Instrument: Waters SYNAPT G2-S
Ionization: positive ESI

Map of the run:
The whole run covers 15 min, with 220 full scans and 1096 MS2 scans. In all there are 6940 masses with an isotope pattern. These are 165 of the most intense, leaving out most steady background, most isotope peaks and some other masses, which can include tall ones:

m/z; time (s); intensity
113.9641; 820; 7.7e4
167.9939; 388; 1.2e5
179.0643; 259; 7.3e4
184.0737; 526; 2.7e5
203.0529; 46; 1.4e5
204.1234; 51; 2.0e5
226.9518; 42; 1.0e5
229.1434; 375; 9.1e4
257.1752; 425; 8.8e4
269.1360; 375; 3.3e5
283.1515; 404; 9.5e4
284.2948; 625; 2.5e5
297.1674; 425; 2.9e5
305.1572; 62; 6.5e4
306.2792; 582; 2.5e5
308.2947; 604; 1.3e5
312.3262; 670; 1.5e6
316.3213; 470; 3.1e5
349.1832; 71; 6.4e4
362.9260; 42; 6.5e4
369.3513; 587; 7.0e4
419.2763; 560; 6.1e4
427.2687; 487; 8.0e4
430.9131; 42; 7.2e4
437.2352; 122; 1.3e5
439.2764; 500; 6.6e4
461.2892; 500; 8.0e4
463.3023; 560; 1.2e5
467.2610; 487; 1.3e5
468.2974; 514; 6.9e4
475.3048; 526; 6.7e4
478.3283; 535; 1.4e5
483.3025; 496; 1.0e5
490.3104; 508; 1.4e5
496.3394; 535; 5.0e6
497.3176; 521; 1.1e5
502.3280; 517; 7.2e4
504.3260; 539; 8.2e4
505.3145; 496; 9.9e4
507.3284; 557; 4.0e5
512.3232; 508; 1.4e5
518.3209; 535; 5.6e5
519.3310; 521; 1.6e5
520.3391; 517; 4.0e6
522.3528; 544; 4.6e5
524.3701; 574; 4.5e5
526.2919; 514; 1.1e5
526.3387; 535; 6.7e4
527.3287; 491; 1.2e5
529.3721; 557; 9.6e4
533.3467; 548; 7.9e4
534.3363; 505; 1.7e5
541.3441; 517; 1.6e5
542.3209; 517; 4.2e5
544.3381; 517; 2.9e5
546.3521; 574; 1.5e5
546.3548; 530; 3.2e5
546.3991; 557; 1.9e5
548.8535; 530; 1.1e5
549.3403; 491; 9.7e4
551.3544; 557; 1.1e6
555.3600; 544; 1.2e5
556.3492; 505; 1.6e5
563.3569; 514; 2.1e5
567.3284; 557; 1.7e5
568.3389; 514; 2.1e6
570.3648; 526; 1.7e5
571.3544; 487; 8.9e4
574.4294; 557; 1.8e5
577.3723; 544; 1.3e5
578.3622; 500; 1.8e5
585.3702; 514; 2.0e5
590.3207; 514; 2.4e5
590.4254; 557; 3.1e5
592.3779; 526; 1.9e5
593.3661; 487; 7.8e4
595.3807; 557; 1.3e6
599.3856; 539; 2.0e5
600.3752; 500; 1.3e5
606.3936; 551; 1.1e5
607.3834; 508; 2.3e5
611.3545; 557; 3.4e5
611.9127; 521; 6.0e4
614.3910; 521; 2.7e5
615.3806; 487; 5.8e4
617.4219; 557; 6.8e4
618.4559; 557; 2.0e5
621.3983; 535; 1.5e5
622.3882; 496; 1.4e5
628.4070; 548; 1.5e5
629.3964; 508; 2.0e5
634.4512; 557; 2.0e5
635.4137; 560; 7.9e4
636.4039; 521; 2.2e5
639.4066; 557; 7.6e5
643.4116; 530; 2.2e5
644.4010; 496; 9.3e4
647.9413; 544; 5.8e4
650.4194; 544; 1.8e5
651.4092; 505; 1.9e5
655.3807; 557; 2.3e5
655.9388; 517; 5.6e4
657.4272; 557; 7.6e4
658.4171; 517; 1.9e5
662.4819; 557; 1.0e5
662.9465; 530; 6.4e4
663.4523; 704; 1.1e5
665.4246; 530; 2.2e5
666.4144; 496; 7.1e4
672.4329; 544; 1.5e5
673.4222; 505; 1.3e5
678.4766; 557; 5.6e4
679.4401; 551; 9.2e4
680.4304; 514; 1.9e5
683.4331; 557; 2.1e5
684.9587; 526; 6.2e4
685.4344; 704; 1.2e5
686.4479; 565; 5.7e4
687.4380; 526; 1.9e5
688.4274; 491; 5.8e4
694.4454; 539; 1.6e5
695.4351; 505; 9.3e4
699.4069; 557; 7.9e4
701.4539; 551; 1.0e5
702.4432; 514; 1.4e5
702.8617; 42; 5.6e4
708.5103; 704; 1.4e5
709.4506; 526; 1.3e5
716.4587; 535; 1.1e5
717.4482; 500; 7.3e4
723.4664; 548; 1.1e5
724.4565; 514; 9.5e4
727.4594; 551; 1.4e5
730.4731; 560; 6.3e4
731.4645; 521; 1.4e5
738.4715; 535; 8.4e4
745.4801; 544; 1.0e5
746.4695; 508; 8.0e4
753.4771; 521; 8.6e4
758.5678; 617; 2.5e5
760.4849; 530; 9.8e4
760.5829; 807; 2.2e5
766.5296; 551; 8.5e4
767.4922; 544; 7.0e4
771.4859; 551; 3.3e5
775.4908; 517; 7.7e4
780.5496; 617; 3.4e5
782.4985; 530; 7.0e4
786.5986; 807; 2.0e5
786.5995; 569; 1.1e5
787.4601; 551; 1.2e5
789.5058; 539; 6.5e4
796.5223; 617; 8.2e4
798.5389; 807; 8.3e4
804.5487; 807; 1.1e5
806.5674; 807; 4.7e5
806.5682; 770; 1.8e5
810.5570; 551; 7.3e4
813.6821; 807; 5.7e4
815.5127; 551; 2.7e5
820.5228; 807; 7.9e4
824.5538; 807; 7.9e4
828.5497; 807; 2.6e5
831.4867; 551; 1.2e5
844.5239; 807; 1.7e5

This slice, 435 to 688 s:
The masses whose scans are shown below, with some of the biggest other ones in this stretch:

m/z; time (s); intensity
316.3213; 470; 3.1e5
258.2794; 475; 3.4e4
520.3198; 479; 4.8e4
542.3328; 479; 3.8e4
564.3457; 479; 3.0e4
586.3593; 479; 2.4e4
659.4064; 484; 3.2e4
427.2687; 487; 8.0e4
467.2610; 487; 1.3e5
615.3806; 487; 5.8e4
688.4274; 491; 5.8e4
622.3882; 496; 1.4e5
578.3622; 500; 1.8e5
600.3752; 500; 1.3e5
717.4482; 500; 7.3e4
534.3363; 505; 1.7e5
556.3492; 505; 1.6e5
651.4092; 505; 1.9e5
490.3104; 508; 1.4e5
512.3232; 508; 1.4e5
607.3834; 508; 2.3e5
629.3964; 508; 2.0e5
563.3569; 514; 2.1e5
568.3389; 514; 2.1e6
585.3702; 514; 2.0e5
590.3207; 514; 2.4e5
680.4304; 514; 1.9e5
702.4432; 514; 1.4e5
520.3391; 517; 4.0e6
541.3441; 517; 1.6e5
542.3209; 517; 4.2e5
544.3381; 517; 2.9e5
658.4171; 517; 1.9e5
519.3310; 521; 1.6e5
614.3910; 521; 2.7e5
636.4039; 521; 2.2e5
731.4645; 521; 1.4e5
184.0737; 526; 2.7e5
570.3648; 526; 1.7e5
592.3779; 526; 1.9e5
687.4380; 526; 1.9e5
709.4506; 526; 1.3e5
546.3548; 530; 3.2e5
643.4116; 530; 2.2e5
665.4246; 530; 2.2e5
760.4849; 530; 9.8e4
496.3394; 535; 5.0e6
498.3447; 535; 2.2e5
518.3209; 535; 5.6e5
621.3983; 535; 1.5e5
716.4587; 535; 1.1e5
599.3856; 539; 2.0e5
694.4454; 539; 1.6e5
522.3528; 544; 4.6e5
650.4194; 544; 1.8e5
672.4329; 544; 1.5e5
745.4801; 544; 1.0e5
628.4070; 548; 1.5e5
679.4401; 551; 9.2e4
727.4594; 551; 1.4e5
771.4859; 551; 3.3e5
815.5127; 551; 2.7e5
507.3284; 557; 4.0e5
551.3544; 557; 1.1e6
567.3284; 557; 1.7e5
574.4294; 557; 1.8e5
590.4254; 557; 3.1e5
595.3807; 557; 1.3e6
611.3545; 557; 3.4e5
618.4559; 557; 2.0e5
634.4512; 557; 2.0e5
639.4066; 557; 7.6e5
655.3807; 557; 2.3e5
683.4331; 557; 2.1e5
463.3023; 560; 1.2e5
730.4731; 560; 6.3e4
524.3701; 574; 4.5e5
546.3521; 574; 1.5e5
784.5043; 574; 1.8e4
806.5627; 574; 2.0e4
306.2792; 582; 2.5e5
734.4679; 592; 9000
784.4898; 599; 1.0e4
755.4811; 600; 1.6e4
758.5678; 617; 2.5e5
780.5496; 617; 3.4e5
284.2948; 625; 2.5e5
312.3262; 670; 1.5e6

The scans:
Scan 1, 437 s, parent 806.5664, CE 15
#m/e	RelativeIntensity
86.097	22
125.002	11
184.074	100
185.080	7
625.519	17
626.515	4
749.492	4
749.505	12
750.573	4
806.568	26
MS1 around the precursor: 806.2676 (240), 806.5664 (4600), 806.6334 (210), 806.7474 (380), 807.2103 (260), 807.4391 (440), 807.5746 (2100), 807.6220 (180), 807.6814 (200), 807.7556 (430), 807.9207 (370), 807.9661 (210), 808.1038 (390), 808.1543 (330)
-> Ion C46H81NO8P+, likely [M+H]+ of C46H80NO8P; structure open. Estimated probability 0.87. Class: Glycerophospholipids.
Peak formulas, by exact mass: 806.568: C46H81NO8P+ precursor | 749.505: C42H72NO8P+• | 184.074: C5H15NO4P+ | 86.097: C5H12N+

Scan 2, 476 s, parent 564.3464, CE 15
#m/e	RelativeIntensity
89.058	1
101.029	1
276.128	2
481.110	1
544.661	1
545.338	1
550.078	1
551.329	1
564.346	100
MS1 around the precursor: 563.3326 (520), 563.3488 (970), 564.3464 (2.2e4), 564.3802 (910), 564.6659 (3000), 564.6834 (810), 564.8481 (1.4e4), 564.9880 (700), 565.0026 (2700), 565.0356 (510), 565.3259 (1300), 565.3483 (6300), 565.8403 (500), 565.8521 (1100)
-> Likely multiply charged ion. Another ion of the same compound would help confirm this. Estimated probability 0.90. The spectrum may be mixed.

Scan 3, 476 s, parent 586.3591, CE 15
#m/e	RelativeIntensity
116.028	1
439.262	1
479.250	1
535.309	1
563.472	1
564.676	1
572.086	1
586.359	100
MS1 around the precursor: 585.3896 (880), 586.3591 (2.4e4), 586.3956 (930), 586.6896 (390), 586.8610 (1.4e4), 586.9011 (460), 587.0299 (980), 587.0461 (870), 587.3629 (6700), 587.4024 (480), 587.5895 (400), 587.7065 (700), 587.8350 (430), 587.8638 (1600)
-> Likely multiply charged ion. Another ion of the same compound would help confirm this. Estimated probability 0.90. The spectrum may be mixed.

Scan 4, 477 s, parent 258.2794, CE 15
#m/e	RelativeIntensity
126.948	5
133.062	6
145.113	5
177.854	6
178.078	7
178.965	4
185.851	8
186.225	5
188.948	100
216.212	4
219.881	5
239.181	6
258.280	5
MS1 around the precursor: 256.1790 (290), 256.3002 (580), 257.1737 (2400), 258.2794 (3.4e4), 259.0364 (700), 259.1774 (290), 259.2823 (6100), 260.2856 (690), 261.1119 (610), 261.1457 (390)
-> Best ion formula, uncertain: C16H36NO+. This scan alone may not settle the call. Some main peaks are unassigned, so the spectrum may be mixed.

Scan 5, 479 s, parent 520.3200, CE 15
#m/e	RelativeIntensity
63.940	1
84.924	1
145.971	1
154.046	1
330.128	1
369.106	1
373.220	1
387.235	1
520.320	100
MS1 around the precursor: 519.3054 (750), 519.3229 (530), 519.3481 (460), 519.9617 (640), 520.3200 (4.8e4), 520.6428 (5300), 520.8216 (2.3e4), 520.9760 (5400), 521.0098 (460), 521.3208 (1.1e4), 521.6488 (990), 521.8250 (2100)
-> Likely multiply charged ion. Another ion of the same compound would help confirm this. Estimated probability 0.90.

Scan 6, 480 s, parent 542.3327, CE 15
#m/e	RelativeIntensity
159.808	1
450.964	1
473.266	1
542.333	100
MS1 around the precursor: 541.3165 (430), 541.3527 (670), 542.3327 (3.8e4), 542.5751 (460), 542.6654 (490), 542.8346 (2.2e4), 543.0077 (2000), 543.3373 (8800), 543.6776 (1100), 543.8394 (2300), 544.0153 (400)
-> Likely multiply charged ion. Another ion of the same compound would help confirm this. Estimated probability 0.90.

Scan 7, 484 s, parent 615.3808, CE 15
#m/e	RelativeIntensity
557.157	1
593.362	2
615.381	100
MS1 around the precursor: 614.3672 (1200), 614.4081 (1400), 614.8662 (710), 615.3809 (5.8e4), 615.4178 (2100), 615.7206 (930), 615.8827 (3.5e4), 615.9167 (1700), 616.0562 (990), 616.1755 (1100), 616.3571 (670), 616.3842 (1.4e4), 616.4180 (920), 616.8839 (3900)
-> Likely multiply charged ion. Another ion of the same compound would help confirm this. Estimated probability 0.90.

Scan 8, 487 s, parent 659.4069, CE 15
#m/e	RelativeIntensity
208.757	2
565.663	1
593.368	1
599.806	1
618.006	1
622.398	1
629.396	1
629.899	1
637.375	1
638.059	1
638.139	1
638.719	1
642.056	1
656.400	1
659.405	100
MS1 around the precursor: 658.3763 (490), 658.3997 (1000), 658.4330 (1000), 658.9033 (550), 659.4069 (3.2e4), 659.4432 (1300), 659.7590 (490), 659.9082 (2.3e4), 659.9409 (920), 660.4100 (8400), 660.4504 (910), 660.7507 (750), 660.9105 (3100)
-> Likely multiply charged ion. Another ion of the same compound would help confirm this. Estimated probability 0.90. The spectrum may be mixed.

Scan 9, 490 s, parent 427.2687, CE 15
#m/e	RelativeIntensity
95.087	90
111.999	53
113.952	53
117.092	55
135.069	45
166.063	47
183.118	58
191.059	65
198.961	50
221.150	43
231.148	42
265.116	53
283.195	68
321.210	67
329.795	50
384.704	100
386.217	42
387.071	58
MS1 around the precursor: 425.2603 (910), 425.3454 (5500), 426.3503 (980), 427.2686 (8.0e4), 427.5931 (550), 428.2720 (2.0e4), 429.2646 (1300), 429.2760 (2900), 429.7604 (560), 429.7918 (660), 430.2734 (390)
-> No confident formula. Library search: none.

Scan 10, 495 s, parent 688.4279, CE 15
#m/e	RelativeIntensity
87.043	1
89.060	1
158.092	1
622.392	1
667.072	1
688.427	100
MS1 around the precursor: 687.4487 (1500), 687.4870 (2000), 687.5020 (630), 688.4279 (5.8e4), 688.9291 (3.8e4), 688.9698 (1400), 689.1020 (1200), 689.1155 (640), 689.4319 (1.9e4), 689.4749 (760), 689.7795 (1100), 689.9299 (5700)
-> Likely multiply charged ion. Another ion of the same compound would help confirm this. Estimated probability 0.90.

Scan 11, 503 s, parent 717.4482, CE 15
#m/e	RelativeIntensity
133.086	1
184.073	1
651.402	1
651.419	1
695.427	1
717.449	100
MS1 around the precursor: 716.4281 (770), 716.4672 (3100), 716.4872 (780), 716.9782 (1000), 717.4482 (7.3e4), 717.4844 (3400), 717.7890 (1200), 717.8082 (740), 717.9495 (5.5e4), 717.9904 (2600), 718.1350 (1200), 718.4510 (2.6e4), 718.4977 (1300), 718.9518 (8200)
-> Likely multiply charged ion. Another ion of the same compound would help confirm this. Estimated probability 0.90. The spectrum may be mixed.

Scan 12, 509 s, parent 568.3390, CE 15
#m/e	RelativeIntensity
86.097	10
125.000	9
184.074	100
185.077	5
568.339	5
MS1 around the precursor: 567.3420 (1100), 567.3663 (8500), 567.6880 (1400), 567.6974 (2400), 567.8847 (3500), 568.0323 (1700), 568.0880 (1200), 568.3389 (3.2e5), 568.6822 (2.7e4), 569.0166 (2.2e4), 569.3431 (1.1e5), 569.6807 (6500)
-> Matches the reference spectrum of LPC 22:6: C30H50NO7P, ion [M+H]+. The chain is known only by its carbons and double bonds. Belongs to lysophosphatidylcholine.
Peak formulas, by exact mass: 568.339: C30H51NO7P+ precursor | 184.074: C5H15NO4P+ | 125.000: C2H6O4P+ | 86.097: C5H12N+

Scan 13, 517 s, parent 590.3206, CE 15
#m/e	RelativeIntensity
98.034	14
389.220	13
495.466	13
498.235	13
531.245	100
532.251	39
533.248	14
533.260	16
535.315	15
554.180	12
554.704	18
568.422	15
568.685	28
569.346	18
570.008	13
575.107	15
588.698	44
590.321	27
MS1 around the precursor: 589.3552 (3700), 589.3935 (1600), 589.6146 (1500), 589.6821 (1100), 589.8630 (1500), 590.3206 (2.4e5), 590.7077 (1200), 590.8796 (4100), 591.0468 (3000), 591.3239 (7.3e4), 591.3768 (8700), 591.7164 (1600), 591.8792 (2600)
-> Elutes with scan 12, and together they fit one molecule, C30H50NO7P, as [M+H]+ there and [M+Na]+ here. That would make the ion C30H50NNaO7P+.

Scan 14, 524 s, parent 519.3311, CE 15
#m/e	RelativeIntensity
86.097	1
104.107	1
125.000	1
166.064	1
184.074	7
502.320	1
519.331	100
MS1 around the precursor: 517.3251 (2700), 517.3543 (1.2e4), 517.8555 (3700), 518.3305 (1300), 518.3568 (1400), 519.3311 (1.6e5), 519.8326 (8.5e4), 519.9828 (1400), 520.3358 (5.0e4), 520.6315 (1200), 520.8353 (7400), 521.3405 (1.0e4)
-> No confident formula. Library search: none.

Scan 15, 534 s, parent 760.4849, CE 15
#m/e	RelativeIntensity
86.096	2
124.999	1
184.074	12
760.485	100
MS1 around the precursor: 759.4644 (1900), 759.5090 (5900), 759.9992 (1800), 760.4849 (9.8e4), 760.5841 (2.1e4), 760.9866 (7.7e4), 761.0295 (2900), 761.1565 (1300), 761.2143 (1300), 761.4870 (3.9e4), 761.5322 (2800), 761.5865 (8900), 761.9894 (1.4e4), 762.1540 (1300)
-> Likely multiply charged ion. Another ion of the same compound would help confirm this. Estimated probability 0.90. The spectrum may be mixed.

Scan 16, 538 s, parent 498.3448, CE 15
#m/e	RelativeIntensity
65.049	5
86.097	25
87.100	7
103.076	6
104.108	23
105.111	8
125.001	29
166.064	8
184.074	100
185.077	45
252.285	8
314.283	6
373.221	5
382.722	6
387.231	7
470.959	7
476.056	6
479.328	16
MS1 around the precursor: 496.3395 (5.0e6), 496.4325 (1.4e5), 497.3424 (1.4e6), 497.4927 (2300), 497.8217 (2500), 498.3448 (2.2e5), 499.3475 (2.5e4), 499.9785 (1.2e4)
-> Best ion formula, uncertain: C24H51NO7P+. What was isolated is the M+2 isotope of that ion. Estimated probability 0.66.

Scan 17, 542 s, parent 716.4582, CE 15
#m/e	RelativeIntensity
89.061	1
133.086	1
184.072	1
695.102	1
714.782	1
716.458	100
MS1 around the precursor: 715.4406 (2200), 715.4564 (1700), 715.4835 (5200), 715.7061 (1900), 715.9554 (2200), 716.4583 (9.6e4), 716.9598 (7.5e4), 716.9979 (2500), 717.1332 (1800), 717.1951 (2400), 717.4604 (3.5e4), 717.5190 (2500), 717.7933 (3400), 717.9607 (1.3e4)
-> Likely multiply charged ion. Another ion of the same compound would help confirm this. Estimated probability 0.90. The spectrum may be mixed.

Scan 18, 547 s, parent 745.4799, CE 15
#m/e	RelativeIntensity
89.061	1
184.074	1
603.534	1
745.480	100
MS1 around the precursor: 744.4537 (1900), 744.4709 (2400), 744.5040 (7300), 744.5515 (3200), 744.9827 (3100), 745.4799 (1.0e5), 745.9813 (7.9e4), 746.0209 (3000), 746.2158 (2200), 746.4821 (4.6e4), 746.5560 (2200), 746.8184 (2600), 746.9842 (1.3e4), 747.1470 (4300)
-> Likely multiply charged ion. Another ion of the same compound would help confirm this. Estimated probability 0.90. The spectrum may be mixed.

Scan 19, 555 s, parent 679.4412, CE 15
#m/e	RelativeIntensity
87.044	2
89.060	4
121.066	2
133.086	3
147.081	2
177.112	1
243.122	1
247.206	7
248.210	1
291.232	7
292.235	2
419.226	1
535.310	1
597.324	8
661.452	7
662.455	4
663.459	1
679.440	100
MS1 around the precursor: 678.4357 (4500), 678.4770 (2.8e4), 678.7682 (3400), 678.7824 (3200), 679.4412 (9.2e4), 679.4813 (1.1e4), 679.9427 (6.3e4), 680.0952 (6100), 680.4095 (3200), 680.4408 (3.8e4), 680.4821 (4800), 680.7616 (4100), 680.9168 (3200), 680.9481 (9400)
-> No confident formula. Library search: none. The spectrum may be mixed.

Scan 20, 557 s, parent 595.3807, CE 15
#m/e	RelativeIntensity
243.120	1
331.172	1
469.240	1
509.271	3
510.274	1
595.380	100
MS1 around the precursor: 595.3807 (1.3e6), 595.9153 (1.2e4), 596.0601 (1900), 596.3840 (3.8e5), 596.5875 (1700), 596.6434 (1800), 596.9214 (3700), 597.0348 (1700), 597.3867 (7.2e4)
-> Best ion formula, uncertain: C31H56NaO9+. Estimated probability 0.52.
Peak formulas, by exact mass: 595.380: C31H56NaO9+ precursor | 509.271: C25H42NaO9+ (loss of C6H14) | 469.240: C22H38NaO9+ | 331.172: C14H28NaO7+ | 243.120: C10H20NaO5+
Structure candidates for C31H56O9 [M+Na]+, most likely first: CCCCCCC(C)(C)c1ccc(OCCOCCOCCOCCOCCOCCOCCOCCO)cc1, p=6% | COCCOCCOCCOCCOCCOCCOCCOCCOc1ccc(C(C)(C)CC(C)(C)C)cc1 (in silico), p=4% | not listed, p=90%

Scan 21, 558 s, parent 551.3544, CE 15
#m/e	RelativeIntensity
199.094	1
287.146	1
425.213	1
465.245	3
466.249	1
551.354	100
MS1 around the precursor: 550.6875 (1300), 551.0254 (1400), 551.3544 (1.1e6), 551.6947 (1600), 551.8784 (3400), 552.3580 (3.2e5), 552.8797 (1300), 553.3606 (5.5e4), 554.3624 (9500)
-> Best ion formula, uncertain: C29H52NaO8+. Estimated probability 0.55.
Peak formulas, by exact mass: 551.354: C29H52NaO8+ precursor | 465.245: C23H38NaO8+ (loss of C6H14) | 425.213: C20H34NaO8+ | 287.146: C12H24NaO6+ | 199.094: C8H16NaO4+

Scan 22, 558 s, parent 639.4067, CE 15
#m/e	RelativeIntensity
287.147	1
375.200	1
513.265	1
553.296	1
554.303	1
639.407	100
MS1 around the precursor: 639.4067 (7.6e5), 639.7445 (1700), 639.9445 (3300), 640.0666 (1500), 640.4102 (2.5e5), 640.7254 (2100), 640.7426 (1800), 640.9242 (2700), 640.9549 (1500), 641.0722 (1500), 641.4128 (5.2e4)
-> Best ion formula, uncertain: C33H60NaO10+. This scan alone may not settle the call. Estimated probability 0.70.
Peak formulas, by exact mass: 639.407: C33H60NaO10+ precursor | 553.296: C27H46NaO10+ (loss of C6H14) | 513.265: C24H42NaO10+ | 287.147: C12H24NaO6+

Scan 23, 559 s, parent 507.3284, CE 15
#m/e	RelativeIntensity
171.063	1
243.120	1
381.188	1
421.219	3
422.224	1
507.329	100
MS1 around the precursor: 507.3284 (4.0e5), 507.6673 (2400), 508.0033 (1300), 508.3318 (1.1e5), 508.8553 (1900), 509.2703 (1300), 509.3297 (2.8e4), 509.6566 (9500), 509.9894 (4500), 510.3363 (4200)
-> Best ion formula, uncertain: C27H48NaO7+. Estimated probability 0.64.
Peak formulas, by exact mass: 507.329: C27H48NaO7+ precursor | 421.219: C21H34NaO7+ (loss of C6H14) | 381.188: C18H30NaO7+ | 243.120: C10H20NaO5+ | 171.063: C6H12NaO4+

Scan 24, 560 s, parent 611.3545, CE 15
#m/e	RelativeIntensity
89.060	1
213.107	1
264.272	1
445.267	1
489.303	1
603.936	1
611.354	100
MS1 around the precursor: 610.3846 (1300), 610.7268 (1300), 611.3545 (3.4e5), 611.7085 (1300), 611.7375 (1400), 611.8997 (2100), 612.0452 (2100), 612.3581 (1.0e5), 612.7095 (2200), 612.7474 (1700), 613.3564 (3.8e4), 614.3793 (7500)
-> Appears at about the same time as scan 20, and the two masses fit one molecule, C31H56O9, as [M+Na]+ there and [M+K]+ here. That would make the ion C31H56KO9+.

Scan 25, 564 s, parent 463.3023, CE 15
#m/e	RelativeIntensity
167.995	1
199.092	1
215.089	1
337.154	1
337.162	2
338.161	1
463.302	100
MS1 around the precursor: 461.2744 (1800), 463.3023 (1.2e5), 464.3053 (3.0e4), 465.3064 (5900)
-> Ion C25H44NaO6+, likely [M+Na]+ of C25H44O6; structure open. Estimated probability 0.91. Class: Benzene and substituted derivatives. This scan alone may not settle the call.
Peak formulas, by exact mass: 463.302: C25H44NaO6+ precursor | 337.162: C16H26NaO6+ | 215.089: C8H16NaO5+
Structure candidates for C25H44O6 [M+Na]+, most likely first: CCCCCCC(C)(C)c1ccc(OCCOCCOCCOCCOCCO)cc1, p=25% | CCC(C)(CC(C)(C)C)c1ccc(OCCOCCOCCOCCOCCO)cc1 (in silico), p=3% | not listed, p=72%

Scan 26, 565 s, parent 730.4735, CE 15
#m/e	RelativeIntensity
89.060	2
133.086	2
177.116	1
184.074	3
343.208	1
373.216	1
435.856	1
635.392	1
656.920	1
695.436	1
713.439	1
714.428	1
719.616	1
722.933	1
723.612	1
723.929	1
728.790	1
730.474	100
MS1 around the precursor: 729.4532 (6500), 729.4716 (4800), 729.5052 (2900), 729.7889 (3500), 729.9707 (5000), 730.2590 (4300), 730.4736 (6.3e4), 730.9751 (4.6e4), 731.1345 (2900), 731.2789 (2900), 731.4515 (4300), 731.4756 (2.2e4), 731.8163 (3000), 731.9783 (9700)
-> Candidate ion formulas, none certain: C38H68NO12+, score 0.10. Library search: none. The spectrum may be mixed.

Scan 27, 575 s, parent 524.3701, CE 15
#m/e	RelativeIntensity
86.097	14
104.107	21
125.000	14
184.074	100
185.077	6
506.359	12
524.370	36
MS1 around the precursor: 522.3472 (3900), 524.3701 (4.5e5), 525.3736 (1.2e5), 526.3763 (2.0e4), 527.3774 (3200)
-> LPC 18:0, C26H54NO7P, [M+H]+; lysophosphatidylcholine by its class-specific fragments.
Peak formulas, by exact mass: 524.370: C26H55NO7P+ precursor | 506.359: C26H53NO6P+ (loss of H2O) | 184.074: C5H15NO4P+ | 125.000: C2H6O4P+ | 104.107: C5H14NO+ | 86.097: C5H12N+

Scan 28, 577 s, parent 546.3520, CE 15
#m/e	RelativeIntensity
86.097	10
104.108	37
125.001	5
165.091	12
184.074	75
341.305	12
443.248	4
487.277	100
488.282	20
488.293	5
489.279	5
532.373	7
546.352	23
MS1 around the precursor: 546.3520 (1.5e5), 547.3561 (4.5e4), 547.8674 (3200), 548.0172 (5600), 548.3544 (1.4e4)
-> Elutes with scan 27, and the two masses fit one molecule, C26H54NO7P, as [M+H]+ there and [M+Na]+ here. Tentatively the lipid LPC 18:0 (C26H54NO7P, [M+Na]+). Estimated probability 0.50.
Peak formulas, by exact mass: 546.352: C26H54NNaO7P+ precursor | 487.277: C23H45NaO7P+ (loss of C3H9N) | 341.305: C21H41O3+ | 165.091: C10H13O2+ | 104.108: C5H14NO+ | 86.097: C5H12N+

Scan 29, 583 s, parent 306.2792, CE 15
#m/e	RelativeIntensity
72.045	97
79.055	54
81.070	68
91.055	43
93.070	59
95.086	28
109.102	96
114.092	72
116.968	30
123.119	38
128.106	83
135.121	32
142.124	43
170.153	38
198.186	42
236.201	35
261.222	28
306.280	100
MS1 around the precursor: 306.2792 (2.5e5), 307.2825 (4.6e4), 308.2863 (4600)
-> Tentatively the lipid FA 18:3 amide of ethylamine (C20H35NO, [M+H]+). Estimated probability 0.59.
Peak formulas, by exact mass: 306.280: C20H36NO+ precursor | 261.222: C18H29O+ (loss of C2H7N) | 236.201: C15H26NO+ (loss of C5H10) | 198.186: C12H24NO+ | 142.124: C8H16NO+ | 128.106: C7H14NO+ | 114.092: C6H12NO+ | 109.102: C8H13+ | 95.086: C7H11+ | 93.070: C7H9+ | 91.055: C7H7+ | 81.070: C6H9+ | 79.055: C6H7+ | 72.045: C3H6NO+

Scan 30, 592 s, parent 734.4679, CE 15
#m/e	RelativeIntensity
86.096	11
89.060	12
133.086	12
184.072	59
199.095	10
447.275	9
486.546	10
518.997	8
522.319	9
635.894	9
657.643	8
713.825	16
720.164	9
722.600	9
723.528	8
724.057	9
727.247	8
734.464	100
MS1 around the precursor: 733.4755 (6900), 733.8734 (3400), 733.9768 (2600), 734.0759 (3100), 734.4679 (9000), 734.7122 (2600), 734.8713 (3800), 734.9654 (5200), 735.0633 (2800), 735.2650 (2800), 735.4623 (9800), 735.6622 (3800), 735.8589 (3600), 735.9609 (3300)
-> No confident formula. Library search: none. The spectrum may be mixed.

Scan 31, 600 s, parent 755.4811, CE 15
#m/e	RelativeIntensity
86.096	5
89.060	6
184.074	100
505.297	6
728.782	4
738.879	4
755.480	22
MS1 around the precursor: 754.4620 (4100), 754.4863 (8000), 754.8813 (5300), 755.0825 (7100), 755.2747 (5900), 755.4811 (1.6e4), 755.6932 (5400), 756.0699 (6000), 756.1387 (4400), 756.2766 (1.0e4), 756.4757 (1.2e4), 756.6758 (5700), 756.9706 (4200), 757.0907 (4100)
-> No confident formula. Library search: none. The spectrum may be mixed.

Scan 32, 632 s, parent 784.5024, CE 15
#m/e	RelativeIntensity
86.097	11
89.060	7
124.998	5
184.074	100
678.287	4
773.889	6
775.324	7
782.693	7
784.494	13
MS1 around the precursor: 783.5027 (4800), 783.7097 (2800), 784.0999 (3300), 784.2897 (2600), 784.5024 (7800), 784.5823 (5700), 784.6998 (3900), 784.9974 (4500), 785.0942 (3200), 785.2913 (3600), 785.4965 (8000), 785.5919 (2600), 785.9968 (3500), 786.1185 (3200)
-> No confident formula. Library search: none. The spectrum may be mixed.

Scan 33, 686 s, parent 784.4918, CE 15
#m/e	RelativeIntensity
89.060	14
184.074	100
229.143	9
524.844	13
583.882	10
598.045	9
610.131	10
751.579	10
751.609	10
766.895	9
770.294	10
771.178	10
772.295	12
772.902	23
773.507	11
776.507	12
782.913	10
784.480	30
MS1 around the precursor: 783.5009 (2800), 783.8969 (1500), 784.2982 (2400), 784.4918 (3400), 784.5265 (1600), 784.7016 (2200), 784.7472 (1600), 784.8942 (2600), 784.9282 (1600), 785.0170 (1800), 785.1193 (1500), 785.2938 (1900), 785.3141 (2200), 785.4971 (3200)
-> No confident formula. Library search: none. The spectrum may be mixed.

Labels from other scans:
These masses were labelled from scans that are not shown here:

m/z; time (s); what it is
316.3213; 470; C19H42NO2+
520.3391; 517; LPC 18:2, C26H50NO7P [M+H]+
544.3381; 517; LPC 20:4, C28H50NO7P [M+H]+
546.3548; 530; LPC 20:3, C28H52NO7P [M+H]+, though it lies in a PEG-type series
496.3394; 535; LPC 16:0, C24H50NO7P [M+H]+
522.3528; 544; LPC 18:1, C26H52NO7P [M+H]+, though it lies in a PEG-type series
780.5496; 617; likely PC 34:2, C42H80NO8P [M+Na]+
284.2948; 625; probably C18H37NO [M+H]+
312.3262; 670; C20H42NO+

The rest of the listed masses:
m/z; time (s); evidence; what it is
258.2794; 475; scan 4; tentatively C16H36NO+ (the spectrum may be mixed)
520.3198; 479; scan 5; probably a multiply charged ion
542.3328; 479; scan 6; probably a multiply charged ion, in a PEG-type series, so probably a contaminant
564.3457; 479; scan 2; probably a multiply charged ion
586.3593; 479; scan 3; probably a multiply charged ion, in a PEG-type series, so probably a contaminant
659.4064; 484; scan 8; probably a multiply charged ion, in a PEG-type series, so probably a contaminant
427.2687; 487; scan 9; unlabelled
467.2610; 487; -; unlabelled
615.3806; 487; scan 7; probably a multiply charged ion, in a PEG-type series, so probably a contaminant
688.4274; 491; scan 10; probably a multiply charged ion, in a PEG-type series, so probably a contaminant
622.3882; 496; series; probably a PEG-type polymer or detergent, one of a series 44.026 Da apart in neutral mass
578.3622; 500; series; probably a PEG-type polymer or detergent, one of a series 44.026 Da apart in neutral mass
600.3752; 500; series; probably a PEG-type polymer or detergent, one of a series 44.026 Da apart in neutral mass
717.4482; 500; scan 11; probably a multiply charged ion, in a PEG-type series, so probably a contaminant
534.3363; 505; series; probably a PEG-type polymer or detergent, one of a series 44.026 Da apart in neutral mass
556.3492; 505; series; probably a PEG-type polymer or detergent, one of a series 44.026 Da apart in neutral mass
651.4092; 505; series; probably a PEG-type polymer or detergent, one of a series 44.026 Da apart in neutral mass
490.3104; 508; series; probably a PEG-type polymer or detergent, one of a series 44.026 Da apart in neutral mass
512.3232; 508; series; probably a PEG-type polymer or detergent, one of a series 44.026 Da apart in neutral mass
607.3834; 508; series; probably a PEG-type polymer or detergent, one of a series 44.026 Da apart in neutral mass
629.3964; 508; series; probably a PEG-type polymer or detergent, one of a series 44.026 Da apart in neutral mass
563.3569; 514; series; probably a PEG-type polymer or detergent, one of a series 44.026 Da apart in neutral mass
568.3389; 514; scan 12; putatively LPC 22:6, C30H50NO7P [M+H]+
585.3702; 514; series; probably a PEG-type polymer or detergent, one of a series 44.026 Da apart in neutral mass
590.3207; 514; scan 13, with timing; probably [M+Na]+ of the molecule that gives 568.3389 (putatively LPC 22:6)
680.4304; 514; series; probably a PEG-type polymer or detergent, one of a series 44.026 Da apart in neutral mass
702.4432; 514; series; probably a PEG-type polymer or detergent, one of a series 44.026 Da apart in neutral mass
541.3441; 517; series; probably a PEG-type polymer or detergent, one of a series 44.026 Da apart in neutral mass
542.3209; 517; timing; probably [M+Na]+ of the molecule that gives 520.3391 (LPC 18:2)
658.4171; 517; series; probably a PEG-type polymer or detergent, one of a series 44.026 Da apart in neutral mass
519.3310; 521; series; probably a PEG-type polymer or detergent, one of a series 44.026 Da apart in neutral mass
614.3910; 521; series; probably a PEG-type polymer or detergent, one of a series 44.026 Da apart in neutral mass
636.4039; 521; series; probably a PEG-type polymer or detergent, one of a series 44.026 Da apart in neutral mass
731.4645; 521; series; probably a PEG-type polymer or detergent, one of a series 44.026 Da apart in neutral mass
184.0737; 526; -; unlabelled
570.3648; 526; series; probably a PEG-type polymer or detergent, one of a series 44.026 Da apart in neutral mass
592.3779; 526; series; probably a PEG-type polymer or detergent, one of a series 44.026 Da apart in neutral mass
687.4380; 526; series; probably a PEG-type polymer or detergent, one of a series 44.026 Da apart in neutral mass
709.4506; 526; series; probably a PEG-type polymer or detergent, one of a series 44.026 Da apart in neutral mass
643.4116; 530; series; probably a PEG-type polymer or detergent, one of a series 44.026 Da apart in neutral mass
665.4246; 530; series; probably a PEG-type polymer or detergent, one of a series 44.026 Da apart in neutral mass
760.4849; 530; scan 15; probably a multiply charged ion, in a PEG-type series, so probably a contaminant
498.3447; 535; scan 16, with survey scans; probably an isotope peak of 496.3394
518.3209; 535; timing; probably [M+Na]+ of the molecule that gives 496.3394 (LPC 16:0)
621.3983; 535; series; probably a PEG-type polymer or detergent, one of a series 44.026 Da apart in neutral mass
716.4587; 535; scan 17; probably a multiply charged ion, in a PEG-type series, so probably a contaminant
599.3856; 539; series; probably a PEG-type polymer or detergent, one of a series 44.026 Da apart in neutral mass
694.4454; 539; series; probably a PEG-type polymer or detergent, one of a series 44.026 Da apart in neutral mass
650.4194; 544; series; probably a PEG-type polymer or detergent, one of a series 44.026 Da apart in neutral mass
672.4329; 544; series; probably a PEG-type polymer or detergent, one of a series 44.026 Da apart in neutral mass
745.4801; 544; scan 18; probably a multiply charged ion, in a PEG-type series, so probably a contaminant
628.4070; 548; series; probably a PEG-type polymer or detergent, one of a series 44.026 Da apart in neutral mass
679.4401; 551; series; probably a PEG-type polymer or detergent, one of a series 44.026 Da apart in neutral mass
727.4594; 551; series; probably a PEG-type polymer or detergent, one of a series 44.026 Da apart in neutral mass
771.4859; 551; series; probably a PEG-type polymer or detergent, one of a series 44.026 Da apart in neutral mass
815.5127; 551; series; probably a PEG-type polymer or detergent, one of a series 44.026 Da apart in neutral mass
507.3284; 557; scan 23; tentatively C27H48NaO7+, in a PEG-type series, so probably a contaminant
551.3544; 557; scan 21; tentatively C29H52NaO8+, in a PEG-type series, so probably a contaminant
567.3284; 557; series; probably a PEG-type polymer or detergent, one of a series 44.026 Da apart in neutral mass
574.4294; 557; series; probably a PEG-type polymer or detergent, one of a series 44.026 Da apart in neutral mass
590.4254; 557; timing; probably [M+NH4]+ of the molecule that gives 595.3807 (tentatively C31H56O9), in a PEG-type series, so probably a contaminant
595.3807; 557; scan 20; tentatively C31H56NaO9+, which with 590.4254 and 611.3545 fits [M+Na]+ of C31H56O9, in a PEG-type series, so probably a contaminant
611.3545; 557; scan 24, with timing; probably [M+K]+ of the molecule that gives 595.3807 (tentatively C31H56O9), in a PEG-type series, so probably a contaminant
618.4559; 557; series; probably a PEG-type polymer or detergent, one of a series 44.026 Da apart in neutral mass
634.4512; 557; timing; probably [M+NH4]+ of the molecule that gives 639.4066 (tentatively C33H60O10), in a PEG-type series, so probably a contaminant
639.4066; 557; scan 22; tentatively C33H60NaO10+, which with 634.4512 and 655.3807 fits [M+Na]+ of C33H60O10, in a PEG-type series, so probably a contaminant
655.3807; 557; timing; probably [M+K]+ of the molecule that gives 639.4066 (tentatively C33H60O10), in a PEG-type series, so probably a contaminant
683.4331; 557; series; probably a PEG-type polymer or detergent, one of a series 44.026 Da apart in neutral mass
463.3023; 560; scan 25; probably C25H44O6 [M+Na]+, in a PEG-type series, so probably a contaminant
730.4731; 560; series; probably a PEG-type polymer or detergent, one of a series 44.026 Da apart in neutral mass
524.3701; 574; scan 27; LPC 18:0, C26H54NO7P [M+H]+
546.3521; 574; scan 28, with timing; probably [M+Na]+ of the molecule that gives 524.3701 (LPC 18:0)
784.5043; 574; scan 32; unlabelled
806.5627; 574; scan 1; probably C46H80NO8P [M+H]+
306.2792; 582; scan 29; tentatively FA 18:3 amide of ethylamine, C20H35NO [M+H]+
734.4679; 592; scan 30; unlabelled
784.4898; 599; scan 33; unlabelled
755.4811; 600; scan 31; unlabelled
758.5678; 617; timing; probably [M+H]+ of the molecule that gives 780.5496 (likely PC 34:2)

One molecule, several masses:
- At 514 s, 2 masses probably come from one molecule, putatively LPC 22:6 (C30H50NO7P): 568.3389 [M+H]+ and 590.3207 [M+Na]+.
- At 517 s, 2 masses probably come from one molecule, LPC 18:2 (C26H50NO7P): 520.3391 [M+H]+ and 542.3209 [M+Na]+.
- At 535 s, 2 masses probably come from one molecule, LPC 16:0 (C24H50NO7P): 496.3394 [M+H]+ and 518.3209 [M+Na]+.
- At 557 s, 3 masses probably come from one molecule, C31H56O9, in a PEG-type series, so probably a contaminant: 595.3807 [M+Na]+, 590.4254 [M+NH4]+ and 611.3545 [M+K]+.
- At 557 s, 3 masses probably come from one molecule, C33H60O10, in a PEG-type series, so probably a contaminant: 639.4066 [M+Na]+, 634.4512 [M+NH4]+ and 655.3807 [M+K]+.
- At 574 s, 2 masses probably come from one molecule, LPC 18:0 (C26H54NO7P): 524.3701 [M+H]+ and 546.3521 [M+Na]+.
- At 617 s, 2 masses probably come from one molecule, likely PC 34:2 (C42H80NO8P): 780.5496 [M+Na]+ and 758.5678 [M+H]+.